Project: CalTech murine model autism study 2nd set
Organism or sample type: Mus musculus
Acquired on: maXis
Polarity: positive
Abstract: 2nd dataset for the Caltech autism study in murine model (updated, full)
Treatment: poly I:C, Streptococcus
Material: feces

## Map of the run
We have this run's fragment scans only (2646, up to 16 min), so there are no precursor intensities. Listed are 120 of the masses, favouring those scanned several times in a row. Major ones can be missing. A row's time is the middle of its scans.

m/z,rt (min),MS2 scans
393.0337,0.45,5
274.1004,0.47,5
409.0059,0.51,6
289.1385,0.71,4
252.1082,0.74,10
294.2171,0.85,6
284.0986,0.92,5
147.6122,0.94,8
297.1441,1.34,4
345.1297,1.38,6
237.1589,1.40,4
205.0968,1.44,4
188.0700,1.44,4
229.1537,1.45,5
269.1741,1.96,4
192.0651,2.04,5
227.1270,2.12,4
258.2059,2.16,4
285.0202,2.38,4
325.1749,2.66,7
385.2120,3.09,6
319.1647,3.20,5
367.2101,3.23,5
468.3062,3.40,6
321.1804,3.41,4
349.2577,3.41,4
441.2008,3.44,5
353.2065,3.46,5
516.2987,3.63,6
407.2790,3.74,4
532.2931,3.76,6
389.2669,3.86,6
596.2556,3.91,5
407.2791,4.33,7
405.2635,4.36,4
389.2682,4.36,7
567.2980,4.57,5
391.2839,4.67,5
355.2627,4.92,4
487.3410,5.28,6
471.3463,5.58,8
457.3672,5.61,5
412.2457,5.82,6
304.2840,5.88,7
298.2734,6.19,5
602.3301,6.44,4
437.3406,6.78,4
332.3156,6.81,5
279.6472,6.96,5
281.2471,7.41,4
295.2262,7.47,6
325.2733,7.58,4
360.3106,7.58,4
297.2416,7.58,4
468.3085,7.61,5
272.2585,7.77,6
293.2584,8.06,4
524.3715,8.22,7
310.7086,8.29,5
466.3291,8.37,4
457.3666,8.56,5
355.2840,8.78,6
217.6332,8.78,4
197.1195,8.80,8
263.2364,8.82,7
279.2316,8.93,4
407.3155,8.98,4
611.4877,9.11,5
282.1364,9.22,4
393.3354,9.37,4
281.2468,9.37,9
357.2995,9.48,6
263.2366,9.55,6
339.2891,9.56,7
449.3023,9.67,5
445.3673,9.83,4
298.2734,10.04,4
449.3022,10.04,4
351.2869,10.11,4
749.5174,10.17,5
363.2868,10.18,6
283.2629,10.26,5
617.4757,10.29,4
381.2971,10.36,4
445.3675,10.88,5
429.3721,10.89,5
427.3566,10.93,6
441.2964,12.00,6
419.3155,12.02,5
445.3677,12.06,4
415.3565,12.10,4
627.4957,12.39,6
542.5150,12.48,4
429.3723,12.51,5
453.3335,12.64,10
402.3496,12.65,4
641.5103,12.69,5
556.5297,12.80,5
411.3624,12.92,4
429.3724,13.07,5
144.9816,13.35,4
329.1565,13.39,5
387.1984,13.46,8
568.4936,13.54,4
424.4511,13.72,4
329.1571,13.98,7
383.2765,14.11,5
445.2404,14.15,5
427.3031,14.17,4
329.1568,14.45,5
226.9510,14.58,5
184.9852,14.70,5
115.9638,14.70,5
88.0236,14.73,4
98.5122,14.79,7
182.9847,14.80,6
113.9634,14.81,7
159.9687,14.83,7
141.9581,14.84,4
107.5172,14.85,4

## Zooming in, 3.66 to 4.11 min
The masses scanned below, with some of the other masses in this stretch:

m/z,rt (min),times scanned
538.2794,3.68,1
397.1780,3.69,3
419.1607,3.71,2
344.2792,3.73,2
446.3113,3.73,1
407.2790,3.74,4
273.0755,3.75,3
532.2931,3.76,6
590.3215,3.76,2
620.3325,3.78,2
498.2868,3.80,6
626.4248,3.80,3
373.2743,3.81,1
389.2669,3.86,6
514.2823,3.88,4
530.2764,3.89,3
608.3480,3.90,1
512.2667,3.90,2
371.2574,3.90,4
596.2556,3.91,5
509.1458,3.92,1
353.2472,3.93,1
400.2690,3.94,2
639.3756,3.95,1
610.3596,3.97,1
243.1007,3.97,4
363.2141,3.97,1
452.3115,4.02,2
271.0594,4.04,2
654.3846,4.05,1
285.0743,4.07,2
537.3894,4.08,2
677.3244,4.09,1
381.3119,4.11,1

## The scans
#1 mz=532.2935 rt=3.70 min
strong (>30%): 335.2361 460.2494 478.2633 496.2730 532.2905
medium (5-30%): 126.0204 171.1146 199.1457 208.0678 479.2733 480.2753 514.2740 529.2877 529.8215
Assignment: Ion formula C26H46NO8S+; adduct and structure open.

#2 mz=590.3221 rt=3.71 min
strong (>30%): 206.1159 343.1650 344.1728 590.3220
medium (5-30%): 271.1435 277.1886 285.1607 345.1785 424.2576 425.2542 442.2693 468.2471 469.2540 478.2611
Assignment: Tentative composition C34H44N3O6+.
Peak assignments: m/z 271.1435 C16H19N2O2+ | m/z 343.1650 C19H23N2O4+ | m/z 344.1728 C19H24N2O4+• | m/z 424.2576 C25H34N3O3+ | m/z 442.2693 C25H36N3O4+ | m/z 468.2471 C26H34N3O5+ | m/z 590.3220 C34H44N3O6+ precursor
Ranked candidates for C34H43N3O6 [M+H]+: O=C(CCc1ccc(O)cc1)NCCCCN(CCCNC(=O)CCc1ccc(O)cc1)C(=O)CCc1ccc(O)cc1 (in silico) (0.14) | not listed (0.86)

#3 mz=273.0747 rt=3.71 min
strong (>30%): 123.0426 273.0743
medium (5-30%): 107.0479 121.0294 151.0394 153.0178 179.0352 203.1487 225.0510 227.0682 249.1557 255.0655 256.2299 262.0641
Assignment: Ion formula C15H13O5+; adduct and structure open.

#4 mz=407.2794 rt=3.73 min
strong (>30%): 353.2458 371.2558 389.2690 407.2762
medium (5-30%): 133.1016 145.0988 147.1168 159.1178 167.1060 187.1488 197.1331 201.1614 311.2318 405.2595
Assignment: Ion formula C24H39O5+; adduct and structure open.

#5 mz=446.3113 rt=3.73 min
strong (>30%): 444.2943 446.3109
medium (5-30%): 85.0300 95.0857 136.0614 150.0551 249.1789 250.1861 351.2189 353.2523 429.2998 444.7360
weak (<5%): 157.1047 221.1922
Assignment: Low-mass fragments fit 136.0614 C5H6N5+, 95.0857 C7H11+. Commonly read as 136.0614 (protonated adenine), though other structures fit. Formula: undetermined. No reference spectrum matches.

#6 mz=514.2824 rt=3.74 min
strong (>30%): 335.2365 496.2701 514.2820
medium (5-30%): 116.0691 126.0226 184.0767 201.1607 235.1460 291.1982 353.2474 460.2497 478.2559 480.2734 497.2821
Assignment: Ion C26H44NO7S+, likely [M+H]+ of C26H43NO7S; structure open.
Peak assignments: m/z 126.0226 C2H8NO3S+ | m/z 291.1982 C15H31O3S+ | m/z 335.2365 C24H31O+ | m/z 353.2474 C24H33O2+ | m/z 460.2497 C26H38NO4S+ | m/z 496.2701 C26H42NO6S+ | m/z 514.2820 C26H44NO7S+ precursor
Ranked candidates for C26H43NO7S [M+H]+: 7-oxo-taurodeoxycholate, CC(CCC(=O)NCCS(=O)(=O)O)C1CCC2C3C(=O)CC4CC(O)CCC4(C)C3CC(O)C12C (0.19) | not listed (0.81)

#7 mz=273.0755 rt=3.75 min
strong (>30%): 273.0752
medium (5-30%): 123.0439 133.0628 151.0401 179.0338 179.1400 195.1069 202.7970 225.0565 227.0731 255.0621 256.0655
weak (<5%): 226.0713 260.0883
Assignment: Low-mass fragments fit 123.0439 C7H7O2+. Formula: undetermined. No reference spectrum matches.

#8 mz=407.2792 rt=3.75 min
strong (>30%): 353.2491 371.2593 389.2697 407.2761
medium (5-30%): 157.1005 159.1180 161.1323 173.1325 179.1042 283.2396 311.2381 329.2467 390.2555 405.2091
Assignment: Neutral losses: H2O to 389.2697. Low-mass fragments fit 173.1325 C13H17+, 161.1323 C12H17+, 157.1005 C12H13+. Formula: undetermined. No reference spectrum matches.

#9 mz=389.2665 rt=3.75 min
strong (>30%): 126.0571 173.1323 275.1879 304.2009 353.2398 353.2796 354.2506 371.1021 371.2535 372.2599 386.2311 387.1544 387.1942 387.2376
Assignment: Tentative composition C24H37O4+. A better scan would help confirm this.

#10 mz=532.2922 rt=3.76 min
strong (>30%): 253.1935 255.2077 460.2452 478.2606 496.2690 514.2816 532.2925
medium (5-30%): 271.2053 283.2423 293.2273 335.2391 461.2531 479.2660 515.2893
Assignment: Ion C26H46NO8S+, likely [M+H]+ of C26H45NO8S; structure open.

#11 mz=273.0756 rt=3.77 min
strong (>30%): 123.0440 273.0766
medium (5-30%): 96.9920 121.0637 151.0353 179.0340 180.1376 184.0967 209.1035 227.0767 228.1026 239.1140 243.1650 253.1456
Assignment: Ion formula C15H13O5+; adduct and structure open.

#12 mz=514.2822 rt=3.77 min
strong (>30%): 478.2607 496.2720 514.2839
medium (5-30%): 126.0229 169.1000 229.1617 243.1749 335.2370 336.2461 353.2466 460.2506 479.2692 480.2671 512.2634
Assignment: Ion C26H44NO7S+, likely [M+H]+ of C26H43NO7S; structure open. Likely class: Steroids and steroid derivatives.
Peak assignments: m/z 169.1000 C13H13+ | m/z 229.1617 C13H25OS+ | m/z 243.1749 C17H23O+ | m/z 335.2370 C24H31O+ | m/z 353.2466 C24H33O2+ | m/z 460.2506 C26H38NO4S+ | m/z 478.2607 C26H40NO5S+ | m/z 479.2692 C26H41NO5S+• | m/z 496.2720 C26H42NO6S+ | m/z 514.2839 C26H44NO7S+ precursor
Ranked candidates for C26H43NO7S [M+H]+: 7-oxo-taurodeoxycholate, CC(CCC(=O)NCCS(=O)(=O)O)C1CCC2C3C(=O)CC4CC(O)CCC4(C)C3CC(O)C12C (0.29) | CC(CCC(=O)NCCS(=O)(=O)O)C1CCC2C3C(=O)C(O)C4CC(O)CCC4(C)C3CCC12C (in silico) (0.04) | not listed (0.67)

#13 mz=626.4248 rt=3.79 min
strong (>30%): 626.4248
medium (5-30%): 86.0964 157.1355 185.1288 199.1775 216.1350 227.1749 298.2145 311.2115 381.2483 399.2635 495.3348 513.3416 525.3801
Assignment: Low-mass fragments fit 86.0964 C5H12N+. Commonly read as 86.0964 (leucine or isoleucine immonium), though other structures fit. Formula: undetermined. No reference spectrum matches.

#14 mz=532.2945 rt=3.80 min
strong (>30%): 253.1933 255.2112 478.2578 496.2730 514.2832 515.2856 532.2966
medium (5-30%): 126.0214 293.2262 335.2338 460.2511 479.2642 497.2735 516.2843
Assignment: Neutral losses: H2O to 514.2832, 2 H2O to 496.2730. Formula: undetermined. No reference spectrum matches.

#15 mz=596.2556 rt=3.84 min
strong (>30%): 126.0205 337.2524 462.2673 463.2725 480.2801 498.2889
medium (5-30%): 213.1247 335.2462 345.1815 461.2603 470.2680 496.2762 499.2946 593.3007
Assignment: Tentative composition C26H46NO10S2+.
Peak assignments: m/z 335.2462 C20H33NO3+• | m/z 337.2524 C24H33O+ | m/z 462.2673 C22H40NO9+ | m/z 470.2680 C25H42O6S+• | m/z 496.2762 C23H46NO6S2+ | m/z 498.2889 C26H44NO6S+
Ranked candidates for C26H45NO10S2 [M+H]+: 3-Sulfocholyltaurine, CC(CCC(=O)NCCS(=O)(=O)O)C1CCC2C3C(O)CC4CC(OS(=O)(=O)O)CCC4(C)C3CC(O)C12C (0.19) | CC(CCC(=O)NCCS(=O)(=O)O)C1CCC2C3C(OS(=O)(=O)O)CC4CC(O)CCC4(C)C3CC(O)C12C (0.10) | CC(CCC(=O)NCCS(=O)(=O)O)C1CCC2C3C(OS(=O)(=O)O)C(O)C4CC(O)CCC4(C)C3CCC12C (0.07) | not listed (0.64)

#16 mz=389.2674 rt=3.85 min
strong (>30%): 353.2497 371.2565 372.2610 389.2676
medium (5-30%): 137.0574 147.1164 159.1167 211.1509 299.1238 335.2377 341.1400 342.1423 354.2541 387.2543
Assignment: Ion formula C24H37O4+; adduct and structure open. A better scan would help confirm this.

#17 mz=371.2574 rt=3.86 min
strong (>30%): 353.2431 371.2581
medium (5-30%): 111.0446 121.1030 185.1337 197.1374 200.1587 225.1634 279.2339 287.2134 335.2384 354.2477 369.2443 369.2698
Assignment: Tentative composition C24H35O3+.

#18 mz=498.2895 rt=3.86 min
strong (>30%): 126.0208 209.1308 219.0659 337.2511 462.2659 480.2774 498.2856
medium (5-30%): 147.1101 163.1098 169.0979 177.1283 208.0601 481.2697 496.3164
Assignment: Tentative composition C26H44NO6S+. May be an in-source fragment.

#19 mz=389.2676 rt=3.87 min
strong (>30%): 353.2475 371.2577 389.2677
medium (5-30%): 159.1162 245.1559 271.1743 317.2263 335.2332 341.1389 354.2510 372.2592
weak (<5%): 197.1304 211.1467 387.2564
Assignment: Ion C24H37O4+, likely [M+H]+ of C24H36O4; structure open. Likely class: Steroids and steroid derivatives. A better scan would help confirm this.
Peak assignments: m/z 159.1162 C12H15+ | m/z 317.2263 C24H29+ | m/z 353.2475 C24H33O2+ | m/z 371.2577 C24H35O3+ | m/z 389.2677 C24H37O4+ precursor
Ranked candidates: 3,12-Diketocholanic acid, CC(CCC(=O)O)C1CCC2C3CCC4CC(=O)CCC4(C)C3CC(=O)C12C as [M+H]+ (0.22) | 7-Ketodeoxycholic acid, CC(CCC(=O)O)C1CCC2C3C(=O)CC4CC(O)CCC4(C)C3CC(O)C12C as [M+H-H2O]+ (0.03) | not listed (0.75)

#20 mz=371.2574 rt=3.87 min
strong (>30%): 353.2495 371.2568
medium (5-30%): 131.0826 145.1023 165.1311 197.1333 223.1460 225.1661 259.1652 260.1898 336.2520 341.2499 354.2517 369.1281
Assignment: Tentative composition C24H35O3+.

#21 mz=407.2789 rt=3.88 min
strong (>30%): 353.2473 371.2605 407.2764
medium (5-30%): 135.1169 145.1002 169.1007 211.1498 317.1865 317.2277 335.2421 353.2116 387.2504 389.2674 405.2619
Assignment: Ion formula C24H39O5+; adduct and structure open.

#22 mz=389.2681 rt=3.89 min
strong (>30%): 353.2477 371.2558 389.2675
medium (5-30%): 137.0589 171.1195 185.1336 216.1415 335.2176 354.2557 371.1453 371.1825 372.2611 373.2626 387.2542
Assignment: Ion formula C24H37O4+; adduct and structure open. A better scan would help confirm this.

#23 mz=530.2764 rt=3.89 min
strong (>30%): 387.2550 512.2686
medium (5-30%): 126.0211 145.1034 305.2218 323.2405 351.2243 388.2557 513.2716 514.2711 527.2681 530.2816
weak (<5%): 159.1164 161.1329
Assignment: Tentative formulas, best first: C26H44NO8S+ 0.25. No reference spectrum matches.

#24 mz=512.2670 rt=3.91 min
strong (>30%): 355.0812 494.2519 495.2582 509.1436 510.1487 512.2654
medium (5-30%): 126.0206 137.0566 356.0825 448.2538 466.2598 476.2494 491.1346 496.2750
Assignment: Tentative composition C26H42NO7S+.

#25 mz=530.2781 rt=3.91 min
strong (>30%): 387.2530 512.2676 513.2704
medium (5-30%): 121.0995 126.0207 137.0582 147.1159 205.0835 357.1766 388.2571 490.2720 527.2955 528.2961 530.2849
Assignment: Tentative composition C26H44NO8S+. Another ion of the same compound would help confirm this.
Peak assignments: m/z 147.1159 C11H15+ | m/z 357.1766 C17H27NO7+• | m/z 387.2530 C24H35O4+ | m/z 512.2676 C26H42NO7S+

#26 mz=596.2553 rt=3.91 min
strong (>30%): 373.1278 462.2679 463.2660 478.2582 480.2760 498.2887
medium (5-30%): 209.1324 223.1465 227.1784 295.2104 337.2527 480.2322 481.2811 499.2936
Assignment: [M+H]+ of C26H45NO10S2; a weak lead is 3-Sulfocholyltaurine, CC(CCC(=O)NCCS(=O)(=O)O)C1CCC2C3C(O)CC4CC(OS(=O)(=O)O)CCC4(C)C3CC(O)C12C or something close to it.
Peak assignments: m/z 209.1324 C16H17+ | m/z 227.1784 C17H23+ | m/z 295.2104 C14H31O6+ | m/z 337.2527 C24H33O+ | m/z 462.2679 C22H40NO9+ | m/z 498.2887 C26H44NO6S+ | m/z 499.2936 C26H45NO6S+•
Ranked candidates for C26H45NO10S2 [M+H]+: 3-Sulfocholyltaurine, CC(CCC(=O)NCCS(=O)(=O)O)C1CCC2C3C(O)CC4CC(OS(=O)(=O)O)CCC4(C)C3CC(O)C12C (0.31) | CC(CCC(=O)NCCS(=O)(=O)O)C1CCC2C3C(OS(=O)(=O)O)CC4CC(O)CCC4(C)C3CC(O)C12C (0.05) | not listed (0.64)

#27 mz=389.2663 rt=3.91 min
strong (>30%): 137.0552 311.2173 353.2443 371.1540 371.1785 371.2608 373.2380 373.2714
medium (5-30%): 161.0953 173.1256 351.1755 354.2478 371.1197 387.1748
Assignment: Neutral losses: 2 H2O to 353.2443. Formula: undetermined. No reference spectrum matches.

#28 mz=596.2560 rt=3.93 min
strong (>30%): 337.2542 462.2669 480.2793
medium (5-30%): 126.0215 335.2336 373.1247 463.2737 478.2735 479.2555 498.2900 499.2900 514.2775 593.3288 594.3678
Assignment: Ion C26H46NO10S2+, likely [M+H]+ of C26H45NO10S2; structure open.

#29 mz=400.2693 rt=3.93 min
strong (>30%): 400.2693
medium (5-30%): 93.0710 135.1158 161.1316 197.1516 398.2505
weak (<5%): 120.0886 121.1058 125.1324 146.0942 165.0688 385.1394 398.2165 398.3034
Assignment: Tentative composition C21H38NO6+. A better scan would help confirm this.

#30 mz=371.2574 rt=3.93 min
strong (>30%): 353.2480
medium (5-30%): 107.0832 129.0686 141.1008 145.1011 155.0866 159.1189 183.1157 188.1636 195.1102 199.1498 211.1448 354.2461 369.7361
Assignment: Neutral losses: H2O to 353.2480. Tentative formulas, best first: C24H35O3+ 0.64. Assuming C24H35O3+: assigned product ions: 353.2480 C24H33O2+, 183.1157 C14H15+, 145.1011 C11H13+. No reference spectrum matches.

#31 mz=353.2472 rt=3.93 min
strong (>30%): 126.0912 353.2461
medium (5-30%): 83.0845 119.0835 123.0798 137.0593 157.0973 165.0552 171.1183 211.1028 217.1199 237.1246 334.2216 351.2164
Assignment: Tentative composition C24H33O2+. May be an in-source fragment. Some main peaks are unassigned, so the spectrum may be mixed.

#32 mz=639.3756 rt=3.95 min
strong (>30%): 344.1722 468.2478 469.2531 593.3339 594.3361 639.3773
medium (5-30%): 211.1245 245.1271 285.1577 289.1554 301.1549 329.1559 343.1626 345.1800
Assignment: Ion C35H51N4O7+, likely [M+H]+ of C35H50N4O7; structure open.
Peak assignments: m/z 245.1271 C14H17N2O2+ | m/z 285.1577 C14H23NO5+• | m/z 289.1554 C16H21N2O3+ | m/z 301.1549 C17H21N2O3+ | m/z 343.1626 C16H25NO7+• | m/z 344.1722 C19H24N2O4+• | m/z 345.1800 C19H25N2O4+ | m/z 468.2478 C26H34N3O5+ | m/z 639.3773 C35H51N4O7+ precursor

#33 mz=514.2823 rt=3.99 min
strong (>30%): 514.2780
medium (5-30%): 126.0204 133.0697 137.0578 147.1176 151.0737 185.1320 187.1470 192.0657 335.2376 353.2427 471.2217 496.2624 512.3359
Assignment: Formula: undetermined. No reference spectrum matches.

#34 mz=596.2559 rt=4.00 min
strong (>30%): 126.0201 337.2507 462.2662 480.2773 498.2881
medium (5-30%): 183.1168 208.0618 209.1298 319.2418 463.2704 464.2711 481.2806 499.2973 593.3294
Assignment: Ion formula C26H46NO10S2+; adduct and structure open.

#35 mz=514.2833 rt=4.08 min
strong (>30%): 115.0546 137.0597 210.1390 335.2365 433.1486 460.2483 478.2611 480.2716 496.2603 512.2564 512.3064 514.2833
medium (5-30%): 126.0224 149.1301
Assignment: Tentative composition C26H44NO7S+.

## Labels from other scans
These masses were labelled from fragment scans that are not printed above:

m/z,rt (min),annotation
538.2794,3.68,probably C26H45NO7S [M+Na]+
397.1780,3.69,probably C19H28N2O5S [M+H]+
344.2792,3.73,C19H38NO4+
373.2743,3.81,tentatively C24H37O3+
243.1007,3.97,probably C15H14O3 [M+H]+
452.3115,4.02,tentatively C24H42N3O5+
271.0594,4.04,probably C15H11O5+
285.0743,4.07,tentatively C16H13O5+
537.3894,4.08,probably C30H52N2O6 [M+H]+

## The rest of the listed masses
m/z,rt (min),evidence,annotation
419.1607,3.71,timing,probably [M+Na]+ of the molecule that gives 397.1780 (C19H28N2O5S)
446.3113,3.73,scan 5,unknown
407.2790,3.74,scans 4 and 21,probably C24H39O5+
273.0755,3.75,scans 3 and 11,probably C15H13O5+
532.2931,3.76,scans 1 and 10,probably C26H45NO8S [M+H]+
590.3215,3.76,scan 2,tentatively C34H44N3O6+
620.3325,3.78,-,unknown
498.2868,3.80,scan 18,tentatively C26H44NO6S+
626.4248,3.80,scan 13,unknown
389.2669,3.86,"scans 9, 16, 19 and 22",probably C24H36O4 [M+H]+
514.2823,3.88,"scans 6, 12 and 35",probably C26H43NO7S [M+H]+
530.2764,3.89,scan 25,tentatively C26H44NO8S+
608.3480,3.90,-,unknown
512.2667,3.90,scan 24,tentatively C26H42NO7S+
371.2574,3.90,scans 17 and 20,tentatively C24H35O3+
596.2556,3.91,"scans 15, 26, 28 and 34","tentatively 3-Sulfocholyltaurine or an isomer, C26H45NO10S2 [M+H]+"
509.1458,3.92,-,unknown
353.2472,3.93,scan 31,tentatively C24H33O2+ (the spectrum may be mixed)
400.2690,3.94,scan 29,tentatively C21H38NO6+
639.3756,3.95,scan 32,probably C35H50N4O7 [M+H]+
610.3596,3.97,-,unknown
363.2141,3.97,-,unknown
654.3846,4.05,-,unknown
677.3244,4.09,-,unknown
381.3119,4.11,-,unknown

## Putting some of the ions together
- At 3.69 min, 2 masses probably come from one molecule, C19H28N2O5S: 397.1780 [M+H]+ and 419.1607 [M+Na]+.